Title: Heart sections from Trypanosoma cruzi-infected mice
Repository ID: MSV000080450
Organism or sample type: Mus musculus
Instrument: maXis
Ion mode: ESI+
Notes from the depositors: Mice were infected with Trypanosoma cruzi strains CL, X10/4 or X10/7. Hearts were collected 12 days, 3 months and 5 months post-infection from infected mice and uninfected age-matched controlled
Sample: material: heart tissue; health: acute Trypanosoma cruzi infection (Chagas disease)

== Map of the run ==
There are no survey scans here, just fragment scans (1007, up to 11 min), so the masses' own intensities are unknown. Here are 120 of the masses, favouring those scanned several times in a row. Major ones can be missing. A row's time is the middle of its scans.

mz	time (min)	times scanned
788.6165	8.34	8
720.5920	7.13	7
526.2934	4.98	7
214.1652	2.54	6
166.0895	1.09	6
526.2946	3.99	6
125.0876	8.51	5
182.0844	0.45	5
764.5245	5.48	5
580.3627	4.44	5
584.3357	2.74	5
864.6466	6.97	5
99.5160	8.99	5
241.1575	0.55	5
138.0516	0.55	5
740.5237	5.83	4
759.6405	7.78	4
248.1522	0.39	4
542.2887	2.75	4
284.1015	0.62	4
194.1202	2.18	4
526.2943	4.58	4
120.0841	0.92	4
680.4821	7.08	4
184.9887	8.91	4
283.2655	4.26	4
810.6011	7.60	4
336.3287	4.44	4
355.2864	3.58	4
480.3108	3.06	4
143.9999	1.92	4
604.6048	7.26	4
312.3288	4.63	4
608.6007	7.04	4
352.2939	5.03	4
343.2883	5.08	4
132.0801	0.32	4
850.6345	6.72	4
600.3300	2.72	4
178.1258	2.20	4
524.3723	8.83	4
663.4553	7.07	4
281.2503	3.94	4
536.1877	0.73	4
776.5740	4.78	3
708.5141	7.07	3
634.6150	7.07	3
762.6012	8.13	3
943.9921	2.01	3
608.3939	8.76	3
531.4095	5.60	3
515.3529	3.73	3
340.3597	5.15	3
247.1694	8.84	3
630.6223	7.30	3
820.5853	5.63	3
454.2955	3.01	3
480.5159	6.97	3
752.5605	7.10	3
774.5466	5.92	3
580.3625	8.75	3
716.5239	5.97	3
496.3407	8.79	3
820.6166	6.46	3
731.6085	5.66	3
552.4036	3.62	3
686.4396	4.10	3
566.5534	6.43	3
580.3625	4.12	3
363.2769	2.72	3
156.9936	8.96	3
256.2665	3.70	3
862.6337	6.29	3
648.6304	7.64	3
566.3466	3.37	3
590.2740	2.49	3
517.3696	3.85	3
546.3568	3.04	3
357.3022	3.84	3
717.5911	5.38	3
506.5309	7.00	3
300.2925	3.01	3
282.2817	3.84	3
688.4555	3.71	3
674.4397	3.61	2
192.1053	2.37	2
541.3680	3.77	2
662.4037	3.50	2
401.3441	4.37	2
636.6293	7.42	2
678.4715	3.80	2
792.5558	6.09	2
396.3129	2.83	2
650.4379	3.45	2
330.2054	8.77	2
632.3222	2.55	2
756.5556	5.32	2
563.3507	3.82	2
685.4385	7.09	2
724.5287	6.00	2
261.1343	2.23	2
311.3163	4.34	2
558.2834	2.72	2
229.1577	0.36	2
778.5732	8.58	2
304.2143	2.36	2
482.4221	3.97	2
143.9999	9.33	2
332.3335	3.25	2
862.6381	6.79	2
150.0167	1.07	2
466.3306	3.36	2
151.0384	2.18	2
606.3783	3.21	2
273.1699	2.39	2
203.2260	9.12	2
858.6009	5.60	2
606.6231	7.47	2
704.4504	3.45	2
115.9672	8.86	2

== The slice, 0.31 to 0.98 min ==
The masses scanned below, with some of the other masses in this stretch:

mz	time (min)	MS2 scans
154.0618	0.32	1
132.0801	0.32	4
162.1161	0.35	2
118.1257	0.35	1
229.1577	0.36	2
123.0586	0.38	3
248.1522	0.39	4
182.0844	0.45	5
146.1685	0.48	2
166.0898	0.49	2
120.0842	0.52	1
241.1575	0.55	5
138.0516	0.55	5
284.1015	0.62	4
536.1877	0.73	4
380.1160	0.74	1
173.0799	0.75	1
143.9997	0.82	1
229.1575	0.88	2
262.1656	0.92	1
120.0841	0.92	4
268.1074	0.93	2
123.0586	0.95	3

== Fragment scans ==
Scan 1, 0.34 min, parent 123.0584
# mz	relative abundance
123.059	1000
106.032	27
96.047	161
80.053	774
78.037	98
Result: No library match. No formula scored well. Neutral losses: HCN to 96.047, HNCO to 80.053, CH3NO to 78.037.

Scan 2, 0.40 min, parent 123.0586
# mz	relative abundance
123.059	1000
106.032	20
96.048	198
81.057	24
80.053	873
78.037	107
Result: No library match. No formula scored well. Neutral losses: HCN to 96.048, HNCO to 80.053, CH3NO to 78.037.

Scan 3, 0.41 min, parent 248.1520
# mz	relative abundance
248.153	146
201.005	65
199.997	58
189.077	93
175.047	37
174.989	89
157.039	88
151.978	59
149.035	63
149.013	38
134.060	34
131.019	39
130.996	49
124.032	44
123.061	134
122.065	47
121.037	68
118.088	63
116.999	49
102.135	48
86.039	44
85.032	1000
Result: Ion formula C11H22NO5+; adduct and structure open. This scan alone may not settle the call. Some main peaks are unassigned, so the spectrum may be mixed.

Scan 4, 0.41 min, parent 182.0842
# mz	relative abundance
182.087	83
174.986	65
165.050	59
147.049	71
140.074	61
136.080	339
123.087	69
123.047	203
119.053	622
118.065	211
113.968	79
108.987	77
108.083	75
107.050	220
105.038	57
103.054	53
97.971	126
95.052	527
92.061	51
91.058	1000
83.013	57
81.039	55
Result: Ion C6H16NO3S+, likely [M+H]+ of C6H15NO3S; structure open. This scan alone may not settle the call. (p = 0.72).
Peaks:
83.013: C4H3O2+
91.058: C4H11S+ (C2H5NO3 lost)
105.038: C4H9OS+ (C2H7NO2 lost)
119.053: C5H11OS+ (CH5NO2 lost)
123.047: C4H11O2S+ (C2H5NO lost)
136.080: C5H14NOS+ (CH2O2 lost)
147.049: C6H11O2S+ (H2O + NH3 lost)
182.087: C6H16NO3S+ (precursor)

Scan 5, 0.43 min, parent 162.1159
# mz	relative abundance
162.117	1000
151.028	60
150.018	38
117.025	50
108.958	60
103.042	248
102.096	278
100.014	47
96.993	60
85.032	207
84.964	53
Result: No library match. No formula scored well. Neutral losses: C3H9N to 103.042, C2H4O2 to 102.096.

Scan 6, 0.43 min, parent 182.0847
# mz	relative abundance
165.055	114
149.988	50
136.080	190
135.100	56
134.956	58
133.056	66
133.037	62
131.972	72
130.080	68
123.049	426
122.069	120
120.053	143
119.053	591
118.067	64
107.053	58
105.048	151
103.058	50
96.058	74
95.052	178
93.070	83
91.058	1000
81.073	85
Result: Ion C6H16NO3S+, likely [M+H]+ of C6H15NO3S; structure open. This scan alone may not settle the call. (p = 0.72).
Peaks:
91.058: C4H11S+ (C2H5NO3 lost)
103.058: C5H11S+ (CH5NO3 lost)
107.053: C4H11OS+ (C2H5NO2 lost)
118.067: C5H12NS+ (CH2O2 + H2O lost)
119.053: C5H11OS+ (CH5NO2 lost)
123.049: C4H11O2S+ (C2H5NO lost)
135.100: C6H15O3+ (HNS lost)
136.080: C5H14NOS+ (CH2O2 lost)

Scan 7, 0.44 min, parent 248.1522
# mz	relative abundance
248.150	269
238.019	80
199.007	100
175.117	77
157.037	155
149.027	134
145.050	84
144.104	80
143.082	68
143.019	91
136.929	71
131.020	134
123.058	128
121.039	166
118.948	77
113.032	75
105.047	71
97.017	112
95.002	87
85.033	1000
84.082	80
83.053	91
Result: Ion formula probably C11H22NO5+. This scan alone may not settle the call. Some main peaks are unassigned, so the spectrum may be mixed.

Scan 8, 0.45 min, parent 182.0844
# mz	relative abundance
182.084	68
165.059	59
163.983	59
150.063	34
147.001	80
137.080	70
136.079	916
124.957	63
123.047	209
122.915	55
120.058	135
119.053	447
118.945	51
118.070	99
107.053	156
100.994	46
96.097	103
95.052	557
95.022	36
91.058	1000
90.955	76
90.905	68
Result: Ion formula probably C6H16NO3S+. This scan alone may not settle the call. (p = 0.72).
Peaks:
91.058: C4H11S+ (C2H5NO3 lost)
107.053: C4H11OS+ (C2H5NO2 lost)
118.070: C5H12NS+ (CH2O2 + H2O lost)
119.053: C5H11OS+ (CH5NO2 lost)
123.047: C4H11O2S+ (C2H5NO lost)
136.079: C5H14NOS+ (CH2O2 lost)
165.059: C6H13O3S+ (NH3 lost)
182.084: C6H16NO3S+ (precursor)

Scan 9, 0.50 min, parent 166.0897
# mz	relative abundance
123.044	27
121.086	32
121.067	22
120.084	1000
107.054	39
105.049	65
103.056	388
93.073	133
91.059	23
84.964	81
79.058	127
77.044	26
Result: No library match. Tentative formulas, best first: C6H16NO2S+ 0.65. Top candidate: [M+H]+ of C6H15NO2S. If C6H16NO2S+: fragments: 120.084 C5H14NS+, 103.056 C5H11S+. Neutral losses: CH2O2 to 120.084.

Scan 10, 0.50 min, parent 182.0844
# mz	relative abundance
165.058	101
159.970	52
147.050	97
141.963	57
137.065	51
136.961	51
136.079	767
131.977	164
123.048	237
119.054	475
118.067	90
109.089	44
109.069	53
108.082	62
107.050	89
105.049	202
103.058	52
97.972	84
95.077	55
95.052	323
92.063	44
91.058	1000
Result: Ion C6H16NO3S+, likely [M+H]+ of C6H15NO3S; structure open. This scan alone may not settle the call. (p = 0.72).
Peaks:
91.058: C4H11S+ (C2H5NO3 lost)
103.058: C5H11S+ (CH5NO3 lost)
118.067: C5H12NS+ (CH2O2 + H2O lost)
119.054: C5H11OS+ (CH5NO2 lost)
123.048: C4H11O2S+ (C2H5NO lost)
136.079: C5H14NOS+ (CH2O2 lost)
165.058: C6H13O3S+ (NH3 lost)

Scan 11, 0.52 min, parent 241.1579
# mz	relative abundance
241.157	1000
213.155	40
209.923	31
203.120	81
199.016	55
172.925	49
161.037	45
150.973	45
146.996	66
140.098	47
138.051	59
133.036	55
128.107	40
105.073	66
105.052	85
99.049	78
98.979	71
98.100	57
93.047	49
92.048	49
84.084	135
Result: Ion formula probably C12H21N2O3+. This scan alone may not settle the call.

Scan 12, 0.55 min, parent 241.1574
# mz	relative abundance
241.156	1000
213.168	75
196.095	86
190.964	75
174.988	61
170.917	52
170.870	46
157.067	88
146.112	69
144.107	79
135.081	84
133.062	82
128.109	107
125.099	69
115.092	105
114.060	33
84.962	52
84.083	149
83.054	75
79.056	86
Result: Ion formula probably C12H21N2O3+. This scan alone may not settle the call.

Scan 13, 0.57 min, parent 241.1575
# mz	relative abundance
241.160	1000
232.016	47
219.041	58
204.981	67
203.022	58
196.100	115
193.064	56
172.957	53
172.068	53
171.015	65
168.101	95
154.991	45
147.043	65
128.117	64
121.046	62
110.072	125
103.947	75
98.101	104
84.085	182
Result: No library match. No formula scored well. Neutral losses: C2H7N to 196.100.

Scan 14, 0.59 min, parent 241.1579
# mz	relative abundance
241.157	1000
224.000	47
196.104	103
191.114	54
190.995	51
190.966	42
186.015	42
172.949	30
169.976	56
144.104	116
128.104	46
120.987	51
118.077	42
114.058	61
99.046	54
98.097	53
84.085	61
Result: Ion formula probably C12H21N2O3+. This scan alone may not settle the call.

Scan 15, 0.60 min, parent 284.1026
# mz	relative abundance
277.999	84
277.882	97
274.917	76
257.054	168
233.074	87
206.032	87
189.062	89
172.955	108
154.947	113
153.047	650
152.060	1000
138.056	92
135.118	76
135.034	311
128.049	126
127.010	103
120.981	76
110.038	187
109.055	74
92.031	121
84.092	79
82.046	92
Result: Ion formula C10H14N5O5+; adduct and structure open. This scan alone may not settle the call. Some main peaks are unassigned, so the spectrum may be mixed.

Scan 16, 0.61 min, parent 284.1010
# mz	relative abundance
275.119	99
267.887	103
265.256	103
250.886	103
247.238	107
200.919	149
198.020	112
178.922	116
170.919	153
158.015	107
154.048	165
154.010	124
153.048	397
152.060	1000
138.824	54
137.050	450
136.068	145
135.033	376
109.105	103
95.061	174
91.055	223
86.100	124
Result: Ion formula C10H14N5O5+; adduct and structure open. This scan alone may not settle the call. Some main peaks are unassigned, so the spectrum may be mixed.

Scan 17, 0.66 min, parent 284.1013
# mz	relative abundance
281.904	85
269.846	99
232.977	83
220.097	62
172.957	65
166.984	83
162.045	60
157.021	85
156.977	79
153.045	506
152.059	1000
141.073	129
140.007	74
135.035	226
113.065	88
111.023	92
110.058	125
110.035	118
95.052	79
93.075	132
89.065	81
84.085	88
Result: Ion C10H14N5O5+, likely [M+H]+ of C10H13N5O5; structure open. (p = 0.84). Class: Purine nucleosides.
Ranked candidates for C10H13N5O5 [M+H]+:
26% Guanosine, Nc1nc2c(ncn2C2OC(CO)C(O)C2O)c(=O)[nH]1
3% Crotonoside, Nc1nc(O)nc2c1ncn2C1OC(CO)C(O)C1O
3% 7-beta-Ribofuranosylguanine, Nc1nc2ncn(C3OC(CO)C(O)C3O)c2c(=O)[nH]1
68% none of these
Peaks:
110.035: C4H4N3O+

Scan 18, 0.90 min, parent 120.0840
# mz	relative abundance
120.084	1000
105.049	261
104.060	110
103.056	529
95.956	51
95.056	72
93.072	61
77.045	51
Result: Ion formula C5H14NS+; adduct and structure open. This scan alone may not settle the call. (p = 0.96).
Peaks:
103.056: C5H11S+ (NH3 lost)
120.084: C5H14NS+ (precursor)

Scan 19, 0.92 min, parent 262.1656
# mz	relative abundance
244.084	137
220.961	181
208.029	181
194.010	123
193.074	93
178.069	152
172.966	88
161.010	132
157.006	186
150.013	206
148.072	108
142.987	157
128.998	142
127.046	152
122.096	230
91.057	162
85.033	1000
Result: Ion formula probably C12H24NO5+. This scan alone may not settle the call. Some main peaks are unassigned, so the spectrum may be mixed.

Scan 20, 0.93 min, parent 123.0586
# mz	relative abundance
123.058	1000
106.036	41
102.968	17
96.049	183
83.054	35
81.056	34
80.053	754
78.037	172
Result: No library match. No formula scored well. Neutral losses: HCN to 96.049, HNCO to 80.053, CH3NO to 78.037.

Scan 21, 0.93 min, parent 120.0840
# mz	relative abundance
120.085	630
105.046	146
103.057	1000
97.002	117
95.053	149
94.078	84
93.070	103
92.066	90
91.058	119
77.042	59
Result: Ion formula C5H14NS+; adduct and structure open. This scan alone may not settle the call. (p = 0.98).
Peaks:
77.042: C3H9S+ (C2H5N lost)
91.058: C4H11S+ (CH3N lost)
103.057: C5H11S+ (NH3 lost)
120.085: C5H14NS+ (precursor)

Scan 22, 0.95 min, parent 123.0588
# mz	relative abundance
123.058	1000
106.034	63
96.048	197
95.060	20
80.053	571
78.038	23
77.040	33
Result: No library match. No formula scored well. Neutral losses: HCN to 96.048, HNCO to 80.053.

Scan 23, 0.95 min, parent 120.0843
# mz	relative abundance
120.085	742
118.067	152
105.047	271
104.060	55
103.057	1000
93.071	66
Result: Ion formula C5H14NS+; adduct and structure open. This scan alone may not settle the call. (p = 0.97).
Peaks:
103.057: C5H11S+ (NH3 lost)
120.085: C5H14NS+ (precursor)

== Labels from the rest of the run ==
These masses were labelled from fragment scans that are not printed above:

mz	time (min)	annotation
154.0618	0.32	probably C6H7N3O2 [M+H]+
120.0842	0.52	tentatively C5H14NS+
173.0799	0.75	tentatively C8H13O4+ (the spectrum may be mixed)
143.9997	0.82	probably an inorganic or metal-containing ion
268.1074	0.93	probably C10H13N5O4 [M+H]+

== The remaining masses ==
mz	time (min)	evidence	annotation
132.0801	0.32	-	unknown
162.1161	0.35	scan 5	unknown
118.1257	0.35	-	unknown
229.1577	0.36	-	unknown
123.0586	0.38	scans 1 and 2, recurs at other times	unknown (perhaps background, or a peak's tail)
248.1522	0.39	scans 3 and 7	probably C11H22NO5+ (the spectrum may be mixed)
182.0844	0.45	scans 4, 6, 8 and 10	probably C6H15NO3S [M+H]+
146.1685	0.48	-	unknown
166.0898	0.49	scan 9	unknown
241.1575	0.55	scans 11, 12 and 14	tentatively C12H21N2O3+
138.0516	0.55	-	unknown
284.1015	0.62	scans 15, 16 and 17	probably C10H13N5O5 [M+H]+
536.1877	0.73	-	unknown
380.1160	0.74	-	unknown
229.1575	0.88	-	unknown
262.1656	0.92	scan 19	tentatively C12H24NO5+ (the spectrum may be mixed)
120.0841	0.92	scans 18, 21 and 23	probably C5H14NS+
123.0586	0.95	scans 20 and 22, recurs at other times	unknown (perhaps background, or a peak's tail)